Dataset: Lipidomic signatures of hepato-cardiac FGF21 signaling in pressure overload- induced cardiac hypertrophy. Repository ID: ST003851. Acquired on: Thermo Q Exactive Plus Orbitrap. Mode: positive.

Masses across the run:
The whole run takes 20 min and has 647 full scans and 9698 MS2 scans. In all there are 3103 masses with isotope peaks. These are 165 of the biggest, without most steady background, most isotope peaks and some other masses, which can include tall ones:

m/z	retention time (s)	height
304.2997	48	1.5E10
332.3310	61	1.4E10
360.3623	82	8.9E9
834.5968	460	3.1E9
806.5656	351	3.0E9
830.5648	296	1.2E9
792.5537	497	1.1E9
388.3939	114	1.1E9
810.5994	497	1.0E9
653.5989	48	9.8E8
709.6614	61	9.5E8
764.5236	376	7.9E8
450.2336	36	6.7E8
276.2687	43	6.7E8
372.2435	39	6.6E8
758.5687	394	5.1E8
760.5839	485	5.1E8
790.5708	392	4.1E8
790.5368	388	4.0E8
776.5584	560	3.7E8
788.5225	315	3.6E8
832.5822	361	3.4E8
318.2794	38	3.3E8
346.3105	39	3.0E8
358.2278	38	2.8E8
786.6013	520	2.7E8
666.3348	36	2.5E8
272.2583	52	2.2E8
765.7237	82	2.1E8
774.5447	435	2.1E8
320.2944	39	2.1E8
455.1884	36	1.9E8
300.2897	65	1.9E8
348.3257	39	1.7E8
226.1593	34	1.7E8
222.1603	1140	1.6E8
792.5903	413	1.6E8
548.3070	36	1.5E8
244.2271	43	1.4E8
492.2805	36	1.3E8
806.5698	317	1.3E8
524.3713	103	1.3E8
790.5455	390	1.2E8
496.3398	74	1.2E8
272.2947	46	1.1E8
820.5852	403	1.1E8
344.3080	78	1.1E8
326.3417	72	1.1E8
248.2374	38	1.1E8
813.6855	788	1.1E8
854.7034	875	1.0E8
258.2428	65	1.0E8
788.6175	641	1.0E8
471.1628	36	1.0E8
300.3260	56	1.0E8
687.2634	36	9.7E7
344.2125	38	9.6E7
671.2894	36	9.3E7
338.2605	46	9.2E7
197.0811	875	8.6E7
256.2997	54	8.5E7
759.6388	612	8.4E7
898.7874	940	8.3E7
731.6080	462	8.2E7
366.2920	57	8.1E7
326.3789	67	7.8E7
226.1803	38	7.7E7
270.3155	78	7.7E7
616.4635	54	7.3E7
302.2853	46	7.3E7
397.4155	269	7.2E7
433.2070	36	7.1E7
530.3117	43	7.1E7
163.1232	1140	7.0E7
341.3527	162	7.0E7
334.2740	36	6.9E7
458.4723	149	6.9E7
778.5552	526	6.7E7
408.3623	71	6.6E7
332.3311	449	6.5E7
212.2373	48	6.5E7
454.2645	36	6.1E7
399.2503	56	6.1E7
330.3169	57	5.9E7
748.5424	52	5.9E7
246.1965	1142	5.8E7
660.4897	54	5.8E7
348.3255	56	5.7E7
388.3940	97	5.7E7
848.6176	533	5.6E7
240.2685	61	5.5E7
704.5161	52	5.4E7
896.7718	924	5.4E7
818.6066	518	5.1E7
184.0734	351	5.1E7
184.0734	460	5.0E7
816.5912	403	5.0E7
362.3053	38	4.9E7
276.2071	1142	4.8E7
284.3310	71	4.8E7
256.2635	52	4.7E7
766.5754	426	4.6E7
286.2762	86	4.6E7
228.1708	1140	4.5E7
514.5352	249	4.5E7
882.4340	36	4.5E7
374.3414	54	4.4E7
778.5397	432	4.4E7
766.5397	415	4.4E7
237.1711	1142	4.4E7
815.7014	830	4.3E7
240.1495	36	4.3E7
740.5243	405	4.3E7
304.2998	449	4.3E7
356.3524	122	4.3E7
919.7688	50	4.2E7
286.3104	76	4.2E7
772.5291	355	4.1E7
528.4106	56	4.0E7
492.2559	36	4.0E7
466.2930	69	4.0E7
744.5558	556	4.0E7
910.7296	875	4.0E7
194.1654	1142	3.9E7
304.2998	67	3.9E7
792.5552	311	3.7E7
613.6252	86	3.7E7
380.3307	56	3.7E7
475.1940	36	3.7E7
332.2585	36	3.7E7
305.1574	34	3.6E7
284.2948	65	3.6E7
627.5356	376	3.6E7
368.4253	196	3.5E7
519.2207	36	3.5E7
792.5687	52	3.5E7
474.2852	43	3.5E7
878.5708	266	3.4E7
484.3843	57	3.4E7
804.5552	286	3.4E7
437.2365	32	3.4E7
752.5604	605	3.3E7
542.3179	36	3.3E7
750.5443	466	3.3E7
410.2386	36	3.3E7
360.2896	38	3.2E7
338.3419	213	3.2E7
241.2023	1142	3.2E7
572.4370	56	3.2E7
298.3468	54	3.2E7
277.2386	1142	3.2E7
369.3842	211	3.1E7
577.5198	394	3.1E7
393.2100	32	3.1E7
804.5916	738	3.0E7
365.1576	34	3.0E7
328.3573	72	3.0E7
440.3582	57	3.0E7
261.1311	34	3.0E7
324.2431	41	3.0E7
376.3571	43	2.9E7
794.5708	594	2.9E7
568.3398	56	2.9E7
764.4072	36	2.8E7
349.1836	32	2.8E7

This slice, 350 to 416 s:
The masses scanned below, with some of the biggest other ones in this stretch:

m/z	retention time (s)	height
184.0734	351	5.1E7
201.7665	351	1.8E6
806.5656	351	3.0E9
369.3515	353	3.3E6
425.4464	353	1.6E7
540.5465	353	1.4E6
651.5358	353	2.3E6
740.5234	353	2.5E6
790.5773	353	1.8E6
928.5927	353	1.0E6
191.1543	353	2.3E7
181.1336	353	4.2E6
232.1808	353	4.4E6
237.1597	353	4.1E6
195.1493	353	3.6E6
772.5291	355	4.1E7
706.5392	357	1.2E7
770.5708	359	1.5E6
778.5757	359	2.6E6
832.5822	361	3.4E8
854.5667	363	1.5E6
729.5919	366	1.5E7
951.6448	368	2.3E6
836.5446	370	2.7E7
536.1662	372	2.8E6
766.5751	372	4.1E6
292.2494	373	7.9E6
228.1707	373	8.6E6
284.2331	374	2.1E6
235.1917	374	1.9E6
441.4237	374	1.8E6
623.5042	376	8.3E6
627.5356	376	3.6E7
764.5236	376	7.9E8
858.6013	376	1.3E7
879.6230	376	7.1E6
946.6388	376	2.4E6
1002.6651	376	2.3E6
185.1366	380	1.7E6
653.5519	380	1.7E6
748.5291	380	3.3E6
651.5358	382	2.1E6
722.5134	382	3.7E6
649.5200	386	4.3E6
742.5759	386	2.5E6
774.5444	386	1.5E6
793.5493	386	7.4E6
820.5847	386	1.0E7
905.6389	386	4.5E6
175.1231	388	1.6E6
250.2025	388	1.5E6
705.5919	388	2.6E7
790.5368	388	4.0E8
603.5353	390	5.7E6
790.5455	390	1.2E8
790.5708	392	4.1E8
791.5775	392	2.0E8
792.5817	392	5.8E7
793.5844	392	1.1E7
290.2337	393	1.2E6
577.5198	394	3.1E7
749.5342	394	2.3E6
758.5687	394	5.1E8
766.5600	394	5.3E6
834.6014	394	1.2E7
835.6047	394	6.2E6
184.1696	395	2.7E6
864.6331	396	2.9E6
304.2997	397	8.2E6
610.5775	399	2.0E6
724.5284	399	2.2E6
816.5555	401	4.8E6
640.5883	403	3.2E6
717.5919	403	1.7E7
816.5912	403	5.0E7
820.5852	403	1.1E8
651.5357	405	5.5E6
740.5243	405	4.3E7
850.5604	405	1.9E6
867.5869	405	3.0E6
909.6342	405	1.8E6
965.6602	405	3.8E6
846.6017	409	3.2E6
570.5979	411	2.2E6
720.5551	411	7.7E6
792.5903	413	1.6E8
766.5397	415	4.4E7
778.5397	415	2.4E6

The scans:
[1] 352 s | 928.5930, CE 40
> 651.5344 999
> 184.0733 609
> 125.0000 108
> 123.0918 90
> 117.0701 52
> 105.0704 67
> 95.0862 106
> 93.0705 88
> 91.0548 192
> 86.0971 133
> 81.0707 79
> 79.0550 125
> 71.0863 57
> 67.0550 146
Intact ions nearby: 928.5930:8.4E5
Ion formula C49H87NO13P+; adduct and structure open. Another ion of the same compound would help confirm this. Confidence 0.93.
Annotated peaks:
  651.5344: C36H76O7P+
  184.0733: C5H15NO4P+
  125.0000: C2H6O4P+
  117.0701: C9H9+
  105.0704: C8H9+
  95.0862: C7H11+
  93.0705: C7H9+
  91.0548: C7H7+
  81.0707: C6H9+
  79.0550: C6H7+
  71.0863: C5H11+
  67.0550: C5H7+

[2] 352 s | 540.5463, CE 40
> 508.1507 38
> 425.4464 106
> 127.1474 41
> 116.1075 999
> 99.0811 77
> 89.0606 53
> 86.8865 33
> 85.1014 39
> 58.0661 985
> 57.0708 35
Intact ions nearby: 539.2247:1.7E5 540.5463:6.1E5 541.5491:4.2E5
Small ions: 99.0811 C6H11O+, 89.0606 C4H9O2+, 58.0661 C3H8N+. Ranked ion formulas (unconfirmed): C33H70N3O2+, score 0.22. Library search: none.

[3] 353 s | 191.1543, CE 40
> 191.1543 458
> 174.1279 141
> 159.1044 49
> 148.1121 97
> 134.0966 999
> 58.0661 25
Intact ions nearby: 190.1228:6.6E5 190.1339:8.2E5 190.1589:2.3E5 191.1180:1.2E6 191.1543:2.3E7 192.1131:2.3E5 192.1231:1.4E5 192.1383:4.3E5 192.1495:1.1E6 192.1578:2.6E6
Ion formula C12H19N2+; adduct and structure open. Confidence 0.99.
Annotated peaks:
  191.1543: precursor
  174.1279: C12H16N+ (loss of NH3)
  148.1121: C10H14N+ (loss of C2H5N)

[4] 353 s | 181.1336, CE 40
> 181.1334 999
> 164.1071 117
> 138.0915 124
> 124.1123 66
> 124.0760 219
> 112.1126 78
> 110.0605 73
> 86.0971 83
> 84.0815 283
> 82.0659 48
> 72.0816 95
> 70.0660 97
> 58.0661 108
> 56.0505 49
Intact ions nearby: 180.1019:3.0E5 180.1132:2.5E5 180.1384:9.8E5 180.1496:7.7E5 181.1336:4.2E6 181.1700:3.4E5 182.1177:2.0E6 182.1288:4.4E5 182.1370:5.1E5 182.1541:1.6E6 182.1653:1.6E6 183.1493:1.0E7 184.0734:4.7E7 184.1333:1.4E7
Ion formula C10H17N2O+; adduct and structure open. Confidence 0.99.
Annotated peaks:
  181.1334: precursor
  164.1071: C10H14NO+ (loss of NH3)
  138.0915: C8H12NO+ (loss of C2H5N)
  124.1123: C8H14N+ (loss of C2H3NO)
  124.0760: C7H10NO+ (loss of C3H7N)
  112.1126: C7H14N+ (loss of C3H3NO)
  110.0605: C6H8NO+ (loss of C4H9N)
  86.0971: C5H12N+ (loss of C5H5NO)
  84.0815: C5H10N+ (loss of C5H7NO)
  82.0659: C5H8N+ (loss of C5H9NO)
  72.0816: C4H10N+ (loss of C6H7NO)
  70.0660: C4H8N+ (loss of C6H9NO)
  58.0661: C3H8N+ (loss of C7H9NO)
  56.0505: C3H6N+ (loss of C7H11NO)

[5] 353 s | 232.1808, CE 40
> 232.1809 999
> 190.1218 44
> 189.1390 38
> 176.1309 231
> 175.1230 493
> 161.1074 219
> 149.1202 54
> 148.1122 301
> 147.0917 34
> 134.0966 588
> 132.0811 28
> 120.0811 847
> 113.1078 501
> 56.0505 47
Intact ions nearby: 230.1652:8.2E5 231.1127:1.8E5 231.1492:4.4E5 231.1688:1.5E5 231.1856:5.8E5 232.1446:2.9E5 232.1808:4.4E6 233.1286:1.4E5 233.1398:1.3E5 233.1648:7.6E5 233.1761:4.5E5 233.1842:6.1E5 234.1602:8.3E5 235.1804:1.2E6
Ion formula C14H22N3+; adduct and structure open. Another ion of the same compound would help confirm this. Confidence 0.97.
Annotated peaks:
  232.1809: precursor
  189.1390: C12H17N2+ (loss of C2H5N)
  176.1309: C11H16N2+•
  175.1230: C11H15N2+ (loss of C3H7N)
  161.1074: C10H13N2+ (loss of C4H9N)
  148.1122: C10H14N+ (loss of C4H8N2)
  147.0917: C9H11N2+ (loss of C5H11N)
  120.0811: C8H10N+ (loss of C6H12N2)
  113.1078: C6H13N2+ (loss of C8H9N)
  56.0505: C3H6N+ (loss of C11H16N2)

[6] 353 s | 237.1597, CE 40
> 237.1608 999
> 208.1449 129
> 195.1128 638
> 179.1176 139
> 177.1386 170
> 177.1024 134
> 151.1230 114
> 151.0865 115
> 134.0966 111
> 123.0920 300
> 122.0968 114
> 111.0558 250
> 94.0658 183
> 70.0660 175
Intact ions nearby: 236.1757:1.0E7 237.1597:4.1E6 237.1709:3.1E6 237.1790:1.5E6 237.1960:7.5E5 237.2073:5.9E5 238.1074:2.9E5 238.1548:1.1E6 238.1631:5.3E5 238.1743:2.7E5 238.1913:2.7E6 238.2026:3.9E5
Ion formula C13H21N2O2+; adduct and structure open. Another ion of the same compound would help confirm this. Confidence 0.96.
Annotated peaks:
  237.1608: precursor
  195.1128: C10H15N2O2+ (loss of C3H6)
  177.1386: C11H17N2+ (loss of C2H4O2)
  177.1024: C10H13N2O+ (loss of C3H8O)
  151.1230: C9H15N2+ (loss of C4H6O2)
  151.0865: C8H11N2O+ (loss of C5H10O)
  123.0920: C7H11N2+ (loss of C6H10O2)
  111.0558: C5H7N2O+ (loss of C8H14O)
  94.0658: C6H8N+ (loss of C7H13NO2)
  70.0660: C4H8N+ (loss of C9H13NO2)

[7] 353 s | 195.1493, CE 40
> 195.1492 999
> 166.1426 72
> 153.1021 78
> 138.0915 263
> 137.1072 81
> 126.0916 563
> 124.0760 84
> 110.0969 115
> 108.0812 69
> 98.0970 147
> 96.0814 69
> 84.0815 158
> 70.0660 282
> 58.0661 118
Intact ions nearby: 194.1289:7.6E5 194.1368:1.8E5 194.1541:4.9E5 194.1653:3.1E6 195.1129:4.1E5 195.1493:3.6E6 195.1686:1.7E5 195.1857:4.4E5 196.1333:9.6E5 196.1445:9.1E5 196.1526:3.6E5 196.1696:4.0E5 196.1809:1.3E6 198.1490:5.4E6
Ion formula C11H19N2O+; adduct and structure open. Confidence 0.99.
Annotated peaks:
  195.1492: precursor
  138.0915: C8H12NO+ (loss of C3H7N)
  137.1072: C8H13N2+ (loss of C3H6O)
  126.0916: C7H12NO+ (loss of C4H7N)
  124.0760: C7H10NO+ (loss of C4H9N)
  110.0969: C7H12N+ (loss of C4H7NO)
  108.0812: C7H10N+ (loss of C4H9NO)
  98.0970: C6H12N+ (loss of C5H7NO)
  96.0814: C6H10N+ (loss of C5H9NO)
  84.0815: C5H10N+ (loss of C6H9NO)
  70.0660: C4H8N+ (loss of C7H11NO)
  58.0661: C3H8N+ (loss of C8H11NO)

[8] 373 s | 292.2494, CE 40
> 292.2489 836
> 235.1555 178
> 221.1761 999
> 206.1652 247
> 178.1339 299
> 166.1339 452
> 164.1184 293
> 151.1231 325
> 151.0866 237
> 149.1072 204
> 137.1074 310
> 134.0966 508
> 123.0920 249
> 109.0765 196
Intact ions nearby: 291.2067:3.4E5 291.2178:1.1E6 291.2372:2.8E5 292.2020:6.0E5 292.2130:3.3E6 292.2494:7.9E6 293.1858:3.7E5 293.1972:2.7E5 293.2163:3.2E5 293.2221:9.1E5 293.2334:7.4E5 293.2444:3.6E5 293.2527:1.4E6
Small ions: 166.1339 C9H16N3+, 164.1184 C9H14N3+, 151.1231 C9H15N2+, 137.1074 C8H13N2+, 123.0920 C7H11N2+, 109.0765 C6H9N2+. Ranked ion formulas (unconfirmed): C16H30N5+, score 0.20. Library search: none.

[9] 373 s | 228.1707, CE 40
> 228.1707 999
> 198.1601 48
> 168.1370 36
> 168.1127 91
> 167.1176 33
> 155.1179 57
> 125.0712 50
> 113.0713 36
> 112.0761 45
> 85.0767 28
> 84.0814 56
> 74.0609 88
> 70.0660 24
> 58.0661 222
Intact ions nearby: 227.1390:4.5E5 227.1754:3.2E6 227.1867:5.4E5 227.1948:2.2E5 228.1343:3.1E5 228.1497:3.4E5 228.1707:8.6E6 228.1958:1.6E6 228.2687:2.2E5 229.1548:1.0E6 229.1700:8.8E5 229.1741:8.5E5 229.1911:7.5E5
Tentative composition C11H22N3O2+. Another ion of the same compound would help confirm this. Confidence 0.88.
Annotated peaks:
  228.1707: precursor
  198.1601: C10H20N3O+ (loss of CH2O)
  155.1179: C8H15N2O+ (loss of C3H7NO)
  125.0712: C6H9N2O+ (loss of C5H13NO)
  113.0713: C5H9N2O+ (loss of C6H13NO)
  112.0761: C6H10NO+ (loss of C5H12N2O)
  85.0767: C4H9N2+ (loss of C7H13NO2)
  84.0814: C5H10N+ (loss of C6H12N2O2)
  74.0609: C3H8NO+ (loss of C8H14N2O)
  70.0660: C4H8N+ (loss of C7H14N2O2)
  58.0661: C3H8N+ (loss of C8H14N2O2)

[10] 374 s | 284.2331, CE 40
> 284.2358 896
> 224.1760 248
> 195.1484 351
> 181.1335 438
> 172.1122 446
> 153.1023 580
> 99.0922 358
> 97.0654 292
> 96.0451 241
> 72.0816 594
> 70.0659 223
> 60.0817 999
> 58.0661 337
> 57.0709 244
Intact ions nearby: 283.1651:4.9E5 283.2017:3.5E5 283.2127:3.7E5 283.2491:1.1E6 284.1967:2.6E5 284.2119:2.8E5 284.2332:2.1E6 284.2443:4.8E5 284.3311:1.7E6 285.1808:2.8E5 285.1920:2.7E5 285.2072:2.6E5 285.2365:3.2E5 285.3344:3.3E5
Ranked ion formulas (unconfirmed): C15H30N3O2+, score 0.90. Top candidate: [M+H]+ of C15H29N3O2. If C15H30N3O2+: peaks explained: 224.1760 C12H22N3O+, 181.1335 C10H17N2O+, 153.1023 C8H13N2O+, 99.0922 C5H11N2+, 97.0654 C6H9O+, 96.0451 C5H6NO+, 72.0816 C4H10N+, 70.0659 C4H8N+, 60.0817 C3H10N+, 58.0661 C3H8N+, 57.0709 C4H9+. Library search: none. The spectrum may be mixed.

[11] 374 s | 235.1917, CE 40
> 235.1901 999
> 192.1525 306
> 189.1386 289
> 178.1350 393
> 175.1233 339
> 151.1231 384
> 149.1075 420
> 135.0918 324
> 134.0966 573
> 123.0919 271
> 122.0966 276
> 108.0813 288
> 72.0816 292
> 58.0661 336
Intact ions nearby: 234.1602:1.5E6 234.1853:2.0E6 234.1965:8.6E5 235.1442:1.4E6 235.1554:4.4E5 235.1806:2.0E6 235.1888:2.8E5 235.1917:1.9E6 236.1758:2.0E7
Small ions: 151.1231 C9H15N2+, 149.1075 C9H13N2+, 123.0919 C7H11N2+, 108.0813 C7H10N+, 72.0816 C4H10N+, 58.0661 C3H8N+. Ranked ion formulas (unconfirmed): C13H23N4+, score 0.44. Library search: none. The spectrum may be mixed.

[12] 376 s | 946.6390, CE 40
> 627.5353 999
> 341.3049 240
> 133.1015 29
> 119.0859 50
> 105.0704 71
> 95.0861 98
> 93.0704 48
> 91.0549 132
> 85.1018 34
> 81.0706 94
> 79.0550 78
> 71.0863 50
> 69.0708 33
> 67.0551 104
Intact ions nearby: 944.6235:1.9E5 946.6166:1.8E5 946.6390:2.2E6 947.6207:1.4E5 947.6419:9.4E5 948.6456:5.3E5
Small ions: 119.0859 C9H11+, 105.0704 C8H9+, 95.0861 C7H11+, 91.0549 C7H7+, 81.0706 C6H9+, 79.0550 C6H7+, 67.0551 C5H7+. Formula: undetermined. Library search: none.

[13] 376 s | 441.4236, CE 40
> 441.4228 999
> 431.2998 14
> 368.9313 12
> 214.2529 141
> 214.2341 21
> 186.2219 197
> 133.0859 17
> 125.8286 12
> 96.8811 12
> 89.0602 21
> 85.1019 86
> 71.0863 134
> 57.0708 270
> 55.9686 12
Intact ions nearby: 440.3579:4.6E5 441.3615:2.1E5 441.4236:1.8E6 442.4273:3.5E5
Small ions: 89.0602 C4H9O2+, 85.1019 C6H13+, 71.0863 C5H11+, 57.0708 C4H9+. Formula: undetermined. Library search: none.

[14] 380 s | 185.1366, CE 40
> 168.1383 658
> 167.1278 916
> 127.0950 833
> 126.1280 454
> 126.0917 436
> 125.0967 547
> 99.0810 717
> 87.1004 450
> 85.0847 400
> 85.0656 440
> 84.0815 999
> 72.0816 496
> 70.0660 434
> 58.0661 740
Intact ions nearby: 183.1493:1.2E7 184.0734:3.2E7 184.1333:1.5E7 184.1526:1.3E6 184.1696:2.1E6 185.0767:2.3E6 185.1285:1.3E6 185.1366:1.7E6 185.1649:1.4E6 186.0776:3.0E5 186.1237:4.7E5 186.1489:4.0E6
Ion C10H18NO2+, likely [M+H]+ of C10H17NO2; structure open. The selected precursor is its M+1 isotope peak. Confidence 0.70. The spectrum may be mixed.

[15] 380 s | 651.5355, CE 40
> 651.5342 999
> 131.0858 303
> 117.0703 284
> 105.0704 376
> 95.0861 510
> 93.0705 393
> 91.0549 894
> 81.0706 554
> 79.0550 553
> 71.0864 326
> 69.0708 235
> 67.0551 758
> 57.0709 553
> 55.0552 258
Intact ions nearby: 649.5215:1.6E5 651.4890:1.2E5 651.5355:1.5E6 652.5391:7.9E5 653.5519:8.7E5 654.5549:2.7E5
Tentative composition C43H71O4+.
Annotated peaks:
  651.5342: precursor
  131.0858: C10H11+
  117.0703: C9H9+
  105.0704: C8H9+
  95.0861: C7H11+
  93.0705: C7H9+
  91.0549: C7H7+
  81.0706: C6H9+
  79.0550: C6H7+
  71.0864: C5H11+
  69.0708: C5H9+
  67.0551: C5H7+
  57.0709: C4H9+
  55.0552: C4H7+

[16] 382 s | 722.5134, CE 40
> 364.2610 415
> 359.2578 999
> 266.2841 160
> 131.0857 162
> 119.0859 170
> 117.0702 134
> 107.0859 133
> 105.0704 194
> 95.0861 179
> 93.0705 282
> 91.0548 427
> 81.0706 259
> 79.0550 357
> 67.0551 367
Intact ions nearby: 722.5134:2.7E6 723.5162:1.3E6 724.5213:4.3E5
Ion formula C41H73NO7P+; adduct and structure open. Confidence 1.00. Class: Glycerophospholipids.
Annotated peaks:
  364.2610: C22H36O4+•
  131.0857: C10H11+
  119.0859: C9H11+
  117.0702: C9H9+
  107.0859: C8H11+
  105.0704: C8H9+
  95.0861: C7H11+
  93.0705: C7H9+
  91.0548: C7H7+
  81.0706: C6H9+
  79.0550: C6H7+
  67.0551: C5H7+

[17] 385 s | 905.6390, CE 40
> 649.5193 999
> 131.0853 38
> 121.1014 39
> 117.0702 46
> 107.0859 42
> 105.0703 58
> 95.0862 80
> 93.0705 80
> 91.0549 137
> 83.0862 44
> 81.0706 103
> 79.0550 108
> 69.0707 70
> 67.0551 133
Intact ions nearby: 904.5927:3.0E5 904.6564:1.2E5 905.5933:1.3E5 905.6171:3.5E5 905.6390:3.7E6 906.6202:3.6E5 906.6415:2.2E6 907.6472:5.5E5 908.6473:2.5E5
Tentative composition C51H90N2O9P+. Confidence 0.59.
Candidates for C51H86NO9P [M+NH4]+, with the chance of each:
  CCC=CCC=CCC=CCC=CCC=CCC=CCCC(=O)OC(COC(=O)CCCCCCCCCC=CCCCCCC)COP(=O)(O)OCCNC(=O)CCCCC, p=16%
  CCC=CCC=CCC=CCC=CCC=CCC=CCCC(=O)OCC(COP(=O)(O)OCCNC(=O)CCCCC)OC(=O)CCCCCCCCCC=CCCCCCC, p=14%
  something else, p=70%
Annotated peaks:
  117.0702: C9H9+
  107.0859: C8H11+
  105.0703: C8H9+
  95.0862: C7H11+
  93.0705: C7H9+
  91.0549: C7H7+
  83.0862: C6H11+
  81.0706: C6H9+
  79.0550: C6H7+
  69.0707: C5H9+
  67.0551: C5H7+

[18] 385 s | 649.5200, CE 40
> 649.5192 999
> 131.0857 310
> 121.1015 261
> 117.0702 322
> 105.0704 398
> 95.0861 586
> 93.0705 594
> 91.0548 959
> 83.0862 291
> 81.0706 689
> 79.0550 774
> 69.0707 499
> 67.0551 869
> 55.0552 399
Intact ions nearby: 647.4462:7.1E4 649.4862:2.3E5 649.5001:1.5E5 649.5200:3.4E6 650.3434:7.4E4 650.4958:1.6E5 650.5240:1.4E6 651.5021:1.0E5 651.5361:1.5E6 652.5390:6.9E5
Elutes with scan 17, which has this ion among its fragments, so it may be a piece broken off in the ion source. Without that clue: Ion C43H69O4+, likely [M+H-H2O]+ of C43H70O5; structure open. Confidence 0.88. Class: Glycerolipids.
Annotated peaks:
  649.5192: precursor
  131.0857: C10H11+
  121.1015: C9H13+
  117.0702: C9H9+
  105.0704: C8H9+
  95.0861: C7H11+
  93.0705: C7H9+
  91.0548: C7H7+
  83.0862: C6H11+
  81.0706: C6H9+
  79.0550: C6H7+
  69.0707: C5H9+
  67.0551: C5H7+
  55.0552: C4H7+

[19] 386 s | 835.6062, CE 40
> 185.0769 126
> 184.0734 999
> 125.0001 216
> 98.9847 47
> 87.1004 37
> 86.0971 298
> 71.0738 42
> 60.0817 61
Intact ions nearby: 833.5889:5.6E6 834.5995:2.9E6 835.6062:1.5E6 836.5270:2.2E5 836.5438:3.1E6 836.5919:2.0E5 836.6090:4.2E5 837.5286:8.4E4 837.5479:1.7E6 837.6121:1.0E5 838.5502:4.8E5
Lipid PC 40:6 (C48H84NO8P, [M+H]+); chains and positions are not fixed. The selected precursor is its M+1 isotope peak. Confidence 0.91.

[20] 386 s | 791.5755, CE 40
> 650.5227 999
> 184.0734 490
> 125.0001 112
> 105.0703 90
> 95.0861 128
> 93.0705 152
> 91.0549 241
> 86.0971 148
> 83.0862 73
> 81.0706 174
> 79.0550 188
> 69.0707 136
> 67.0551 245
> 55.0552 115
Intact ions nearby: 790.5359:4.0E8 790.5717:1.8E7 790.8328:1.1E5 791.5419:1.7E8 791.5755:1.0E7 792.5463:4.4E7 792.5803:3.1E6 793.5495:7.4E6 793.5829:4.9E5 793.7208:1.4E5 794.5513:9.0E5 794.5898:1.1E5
Tentative composition C45H80N2O7P+. Another ion of the same compound would help confirm this. Confidence 0.65. The spectrum may be mixed.
Annotated peaks:
  184.0734: C5H15NO4P+
  125.0001: C2H6O4P+
  105.0703: C8H9+
  95.0861: C7H11+
  93.0705: C7H9+
  91.0549: C7H7+
  86.0971: C5H12N+
  83.0862: C6H11+
  81.0706: C6H9+
  79.0550: C6H7+
  69.0707: C5H9+
  67.0551: C5H7+
  55.0552: C4H7+

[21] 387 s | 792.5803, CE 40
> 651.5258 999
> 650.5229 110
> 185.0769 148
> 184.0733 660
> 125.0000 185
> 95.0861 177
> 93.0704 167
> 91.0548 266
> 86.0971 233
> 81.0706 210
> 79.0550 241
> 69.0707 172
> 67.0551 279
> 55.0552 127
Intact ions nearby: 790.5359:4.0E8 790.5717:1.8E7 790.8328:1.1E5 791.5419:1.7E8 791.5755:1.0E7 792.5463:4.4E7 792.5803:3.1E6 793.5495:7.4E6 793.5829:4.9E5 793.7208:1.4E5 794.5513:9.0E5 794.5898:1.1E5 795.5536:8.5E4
A weak lead: PC O-38:7, C46H80NO7P, [M+H]+. The selected precursor is its M+2 isotope peak. Confidence 0.60. The spectrum may be mixed.

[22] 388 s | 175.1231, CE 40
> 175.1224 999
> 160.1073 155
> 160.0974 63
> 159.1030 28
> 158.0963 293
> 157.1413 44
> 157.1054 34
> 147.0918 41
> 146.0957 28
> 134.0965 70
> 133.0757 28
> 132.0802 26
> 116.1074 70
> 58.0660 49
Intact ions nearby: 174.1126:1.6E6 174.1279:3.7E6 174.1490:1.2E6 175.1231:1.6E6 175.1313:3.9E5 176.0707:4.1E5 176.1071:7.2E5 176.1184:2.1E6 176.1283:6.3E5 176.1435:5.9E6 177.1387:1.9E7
Mass differences fit NH3 to 158.0963, C2H4 to 147.0918. Small ions: 159.1030 C8H15O3+, 147.0918 C9H11N2+, 58.0660 C3H8N+. Formula: undetermined. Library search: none.

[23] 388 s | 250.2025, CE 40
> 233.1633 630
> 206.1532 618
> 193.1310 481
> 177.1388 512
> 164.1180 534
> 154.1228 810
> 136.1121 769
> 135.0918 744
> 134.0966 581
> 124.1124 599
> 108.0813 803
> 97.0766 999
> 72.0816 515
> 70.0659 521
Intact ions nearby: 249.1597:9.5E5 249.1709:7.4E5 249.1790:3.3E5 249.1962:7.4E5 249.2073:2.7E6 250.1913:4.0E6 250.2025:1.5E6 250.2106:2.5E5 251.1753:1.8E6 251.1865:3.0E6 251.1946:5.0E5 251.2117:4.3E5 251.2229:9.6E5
Small ions: 97.0766 C5H9N2+, 72.0816 C4H10N+. Ranked ion formulas (unconfirmed): C13H24N5+, score 0.18. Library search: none. The spectrum may be mixed.

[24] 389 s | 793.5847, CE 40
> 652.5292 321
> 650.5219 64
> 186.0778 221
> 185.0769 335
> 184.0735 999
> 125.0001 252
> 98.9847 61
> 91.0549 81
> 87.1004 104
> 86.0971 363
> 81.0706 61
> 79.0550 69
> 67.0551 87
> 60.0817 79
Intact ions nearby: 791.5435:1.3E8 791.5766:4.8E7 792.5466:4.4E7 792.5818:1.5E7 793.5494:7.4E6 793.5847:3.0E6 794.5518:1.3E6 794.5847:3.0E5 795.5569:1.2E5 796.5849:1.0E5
Tentative composition C45H82N2O7P+. Another ion of the same compound would help confirm this. Confidence 0.53. The spectrum may be mixed.
Annotated peaks:
  652.5292: C35H75NO7P+ (loss of C10H7N)
  184.0735: C5H15NO4P+
  125.0001: C2H6O4P+
  98.9847: H4O4P+
  91.0549: C7H7+
  86.0971: C5H12N+
  81.0706: C6H9+
  79.0550: C6H7+
  67.0551: C5H7+
  60.0817: C3H10N+

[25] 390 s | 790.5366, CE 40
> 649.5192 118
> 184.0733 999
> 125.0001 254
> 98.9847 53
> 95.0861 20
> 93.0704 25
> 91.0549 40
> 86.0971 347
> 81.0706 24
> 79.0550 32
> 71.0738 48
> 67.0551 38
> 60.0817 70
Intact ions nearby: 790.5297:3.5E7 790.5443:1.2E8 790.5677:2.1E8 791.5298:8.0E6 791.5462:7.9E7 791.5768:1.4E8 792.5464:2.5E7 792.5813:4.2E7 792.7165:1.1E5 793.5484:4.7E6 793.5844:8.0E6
Tentative composition C45H77NO8P+. Confidence 0.86. Class: Glycerophospholipids. The spectrum may be mixed.
Annotated peaks:
  184.0733: C5H15NO4P+
  125.0001: C2H6O4P+
  98.9847: H4O4P+
  86.0971: C5H12N+
  60.0817: C3H10N+

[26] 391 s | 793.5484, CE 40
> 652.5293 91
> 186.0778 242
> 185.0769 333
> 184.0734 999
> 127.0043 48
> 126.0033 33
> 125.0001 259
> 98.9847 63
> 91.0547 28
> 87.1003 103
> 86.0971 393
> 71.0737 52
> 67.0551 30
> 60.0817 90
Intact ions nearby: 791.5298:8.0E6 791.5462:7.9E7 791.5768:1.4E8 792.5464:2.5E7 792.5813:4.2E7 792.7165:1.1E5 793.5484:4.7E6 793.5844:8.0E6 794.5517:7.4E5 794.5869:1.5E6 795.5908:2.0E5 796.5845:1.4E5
Tentative composition C44H78N2O8P+. Another ion of the same compound would help confirm this. Confidence 0.68. The spectrum may be mixed.
Annotated peaks:
  184.0734: C5H15NO4P+
  125.0001: C2H6O4P+
  98.9847: H4O4P+
  86.0971: C5H12N+
  60.0817: C3H10N+

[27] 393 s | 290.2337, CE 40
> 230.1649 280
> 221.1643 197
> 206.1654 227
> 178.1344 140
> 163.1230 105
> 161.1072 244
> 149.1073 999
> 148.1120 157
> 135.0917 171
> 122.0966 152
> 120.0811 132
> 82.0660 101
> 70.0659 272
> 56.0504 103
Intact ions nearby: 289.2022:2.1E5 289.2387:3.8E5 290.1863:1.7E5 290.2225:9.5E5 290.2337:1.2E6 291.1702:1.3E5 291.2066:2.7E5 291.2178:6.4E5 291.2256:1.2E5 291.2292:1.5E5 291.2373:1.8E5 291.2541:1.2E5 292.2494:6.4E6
Small ions: 149.1073 C9H13N2+, 82.0660 C5H8N+, 70.0659 C4H8N+, 56.0504 C3H6N+. Ranked ion formulas (unconfirmed): C16H28N5+, score 0.12. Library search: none. The spectrum may be mixed.

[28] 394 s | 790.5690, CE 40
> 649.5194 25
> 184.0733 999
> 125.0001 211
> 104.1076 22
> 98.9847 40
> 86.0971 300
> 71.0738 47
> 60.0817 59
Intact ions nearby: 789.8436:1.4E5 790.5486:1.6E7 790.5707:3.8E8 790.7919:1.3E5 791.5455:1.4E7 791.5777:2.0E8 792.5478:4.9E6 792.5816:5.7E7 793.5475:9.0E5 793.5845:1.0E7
Small ions: 86.0971 C5H12N+, 60.0817 C3H10N+. Formula: undetermined. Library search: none.

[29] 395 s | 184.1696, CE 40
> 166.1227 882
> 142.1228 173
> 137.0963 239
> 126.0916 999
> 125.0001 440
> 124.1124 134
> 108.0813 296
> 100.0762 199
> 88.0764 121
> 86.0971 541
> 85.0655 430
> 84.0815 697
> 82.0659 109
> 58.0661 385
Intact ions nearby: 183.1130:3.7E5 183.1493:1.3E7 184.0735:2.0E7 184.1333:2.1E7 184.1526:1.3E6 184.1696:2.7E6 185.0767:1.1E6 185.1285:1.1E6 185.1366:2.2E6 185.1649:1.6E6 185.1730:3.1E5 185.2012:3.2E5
Tentative composition C11H22NO+. This spectrum alone may not be enough to confirm it. Confidence 0.70. The spectrum may be mixed.
Annotated peaks:
  142.1228: C8H16NO+ (loss of C3H6)
  126.0916: C7H12NO+ (loss of C4H10)
  124.1124: C8H14N+ (loss of C3H8O)
  100.0762: C5H10NO+ (loss of C6H12)
  88.0764: C4H10NO+ (loss of C7H12)
  86.0971: C5H12N+ (loss of C6H10O)
  85.0655: C5H9O+ (loss of C6H13N)
  84.0815: C5H10N+ (loss of C6H12O)
  82.0659: C5H8N+ (loss of C6H14O)
  58.0661: C3H8N+ (loss of C8H14O)

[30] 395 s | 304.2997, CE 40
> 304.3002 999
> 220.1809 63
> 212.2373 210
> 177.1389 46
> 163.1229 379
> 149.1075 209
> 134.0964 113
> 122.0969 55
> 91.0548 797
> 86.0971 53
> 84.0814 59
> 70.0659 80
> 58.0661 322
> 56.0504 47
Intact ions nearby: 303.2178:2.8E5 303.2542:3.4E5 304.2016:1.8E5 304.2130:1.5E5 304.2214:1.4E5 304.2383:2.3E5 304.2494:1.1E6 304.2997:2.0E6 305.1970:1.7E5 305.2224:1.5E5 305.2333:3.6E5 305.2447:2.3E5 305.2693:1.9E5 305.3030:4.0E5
Tentatively Benzododecinium, CCCCCCCCCCCC[N+](C)(C)Cc1ccccc1 or a related isomer (C21H38N, [M]+). Confidence 0.58. Class: Benzene and substituted derivatives.
Annotated peaks:
  304.3002: precursor
  212.2373: C14H30N+ (loss of C7H8)
  91.0548: C7H7+
  86.0971: C5H12N+
  84.0814: C5H10N+
  70.0659: C4H8N+
  58.0661: C3H8N+
  56.0504: C3H6N+

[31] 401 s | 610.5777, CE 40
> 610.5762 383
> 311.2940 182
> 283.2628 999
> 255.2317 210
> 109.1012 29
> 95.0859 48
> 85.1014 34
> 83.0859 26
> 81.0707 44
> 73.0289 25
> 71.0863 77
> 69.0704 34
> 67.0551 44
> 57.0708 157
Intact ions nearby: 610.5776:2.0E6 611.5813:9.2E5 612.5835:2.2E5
Ion formula C38H76NO4+; adduct and structure open.

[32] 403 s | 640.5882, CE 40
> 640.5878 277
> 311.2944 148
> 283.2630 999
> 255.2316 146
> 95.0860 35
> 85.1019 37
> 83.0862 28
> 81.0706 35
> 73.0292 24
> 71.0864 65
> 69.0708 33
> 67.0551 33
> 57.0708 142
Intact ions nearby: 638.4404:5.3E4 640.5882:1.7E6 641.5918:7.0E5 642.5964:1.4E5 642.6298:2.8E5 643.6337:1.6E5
Ion formula C39H78NO5+; adduct and structure open.

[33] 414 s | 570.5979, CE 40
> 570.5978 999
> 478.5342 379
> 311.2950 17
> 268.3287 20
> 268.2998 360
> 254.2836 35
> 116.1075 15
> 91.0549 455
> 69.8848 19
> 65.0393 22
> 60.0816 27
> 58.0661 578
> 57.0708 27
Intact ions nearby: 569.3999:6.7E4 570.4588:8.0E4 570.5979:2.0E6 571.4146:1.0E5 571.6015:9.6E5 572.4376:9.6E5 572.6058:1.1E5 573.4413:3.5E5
Small ions: 91.0549 C7H7+, 58.0661 C3H8N+. Formula: undetermined. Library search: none.

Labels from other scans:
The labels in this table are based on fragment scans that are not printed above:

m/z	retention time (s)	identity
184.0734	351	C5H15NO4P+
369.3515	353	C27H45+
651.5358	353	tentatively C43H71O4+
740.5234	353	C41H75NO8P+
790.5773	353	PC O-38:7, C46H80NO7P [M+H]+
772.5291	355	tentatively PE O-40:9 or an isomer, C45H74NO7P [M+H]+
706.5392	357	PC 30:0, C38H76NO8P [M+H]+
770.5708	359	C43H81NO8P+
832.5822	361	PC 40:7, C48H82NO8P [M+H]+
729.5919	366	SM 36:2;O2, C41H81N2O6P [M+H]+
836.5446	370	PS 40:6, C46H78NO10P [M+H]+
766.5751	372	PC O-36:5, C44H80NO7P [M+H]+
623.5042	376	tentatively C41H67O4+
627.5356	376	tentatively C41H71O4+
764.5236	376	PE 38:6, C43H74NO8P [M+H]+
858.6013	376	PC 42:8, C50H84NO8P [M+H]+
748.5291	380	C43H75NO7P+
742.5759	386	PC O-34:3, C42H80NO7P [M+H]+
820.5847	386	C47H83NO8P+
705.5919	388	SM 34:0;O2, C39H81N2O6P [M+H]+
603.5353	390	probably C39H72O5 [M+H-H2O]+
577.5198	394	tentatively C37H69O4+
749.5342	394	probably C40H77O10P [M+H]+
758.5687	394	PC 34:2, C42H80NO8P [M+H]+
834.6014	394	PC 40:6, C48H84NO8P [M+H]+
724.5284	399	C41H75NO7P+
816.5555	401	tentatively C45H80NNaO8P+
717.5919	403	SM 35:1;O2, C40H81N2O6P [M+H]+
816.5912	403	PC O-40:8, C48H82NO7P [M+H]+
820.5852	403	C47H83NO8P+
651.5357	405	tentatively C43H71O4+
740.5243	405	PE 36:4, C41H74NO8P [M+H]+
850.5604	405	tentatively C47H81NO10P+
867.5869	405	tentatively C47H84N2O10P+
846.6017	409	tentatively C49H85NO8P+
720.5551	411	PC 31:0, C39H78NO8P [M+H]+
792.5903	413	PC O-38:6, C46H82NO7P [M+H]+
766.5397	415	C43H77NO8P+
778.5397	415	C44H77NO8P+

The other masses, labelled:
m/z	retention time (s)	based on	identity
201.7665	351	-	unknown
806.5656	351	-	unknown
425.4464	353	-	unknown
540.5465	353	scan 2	unknown
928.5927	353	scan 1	probably C49H87NO13P+
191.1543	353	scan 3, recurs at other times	C12H19N2+ (perhaps background, or a peak's tail)
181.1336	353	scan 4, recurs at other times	C10H17N2O+ (perhaps background, or a peak's tail)
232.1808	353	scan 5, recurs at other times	probably C14H22N3+ (perhaps background, or a peak's tail)
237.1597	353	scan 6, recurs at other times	probably C13H21N2O2+ (perhaps background, or a peak's tail)
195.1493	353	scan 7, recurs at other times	C11H19N2O+ (perhaps background, or a peak's tail)
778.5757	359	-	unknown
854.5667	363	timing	probably [M+Na]+ of the molecule that gives 832.5822 (PC 40:7)
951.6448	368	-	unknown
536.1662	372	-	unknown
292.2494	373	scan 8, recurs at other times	unknown (perhaps background, or a peak's tail)
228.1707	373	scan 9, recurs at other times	tentatively C11H22N3O2+ (perhaps background, or a peak's tail)
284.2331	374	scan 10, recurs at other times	unknown (perhaps background, or a peak's tail)
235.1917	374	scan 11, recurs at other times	unknown (perhaps background, or a peak's tail)
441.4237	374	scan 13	unknown
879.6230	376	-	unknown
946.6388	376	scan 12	unknown
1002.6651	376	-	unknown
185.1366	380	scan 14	perhaps an isotope peak of C10H18NO2+
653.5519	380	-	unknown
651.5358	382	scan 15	tentatively C43H71O4+
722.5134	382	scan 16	C41H73NO7P+
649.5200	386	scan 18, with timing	C43H69O4+, probably an in-source fragment of the molecule that gives 905.6389 (tentatively C51H90N2O9P+)
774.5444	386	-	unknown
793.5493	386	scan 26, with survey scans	probably an isotope peak of 790.5368, and not the ion that its scan alone suggests
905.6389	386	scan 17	tentatively C51H90N2O9P+
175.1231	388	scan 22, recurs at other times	unknown (perhaps background, or a peak's tail)
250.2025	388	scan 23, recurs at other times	unknown (perhaps background, or a peak's tail)
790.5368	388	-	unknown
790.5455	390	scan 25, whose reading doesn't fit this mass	unknown
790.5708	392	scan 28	unknown
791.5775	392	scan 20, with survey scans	probably an isotope peak of 790.5708, and not the ion that its scan alone suggests
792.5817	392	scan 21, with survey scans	probably an isotope peak of 790.5708
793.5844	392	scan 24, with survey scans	probably an isotope peak of 790.5708, and not the ion that its scan alone suggests
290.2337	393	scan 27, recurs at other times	unknown (perhaps background, or a peak's tail)
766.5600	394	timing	probably [M+NH4]+ of the molecule that gives 749.5342 (C40H77O10P)
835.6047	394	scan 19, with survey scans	probably an isotope peak of 834.6014
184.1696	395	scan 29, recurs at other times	tentatively C11H22NO+ (the spectrum may be mixed) (perhaps background, or a peak's tail)
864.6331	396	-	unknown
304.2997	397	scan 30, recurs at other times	tentatively Benzododecinium or an isomer, C21H38N [M]+, usually a lab contaminant (perhaps background, or a peak's tail)
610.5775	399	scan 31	probably C38H76NO4+
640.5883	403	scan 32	probably C39H78NO5+
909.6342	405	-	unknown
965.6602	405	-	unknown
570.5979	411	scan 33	unknown

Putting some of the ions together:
- At 361 s, 2 masses probably come from one molecule, PC 40:7 (C48H82NO8P): 832.5822 [M+H]+ and 854.5667 [M+Na]+.
- At 394 s, 2 masses probably come from one molecule, C40H77O10P: 749.5342 [M+H]+ and 766.5600 [M+NH4]+.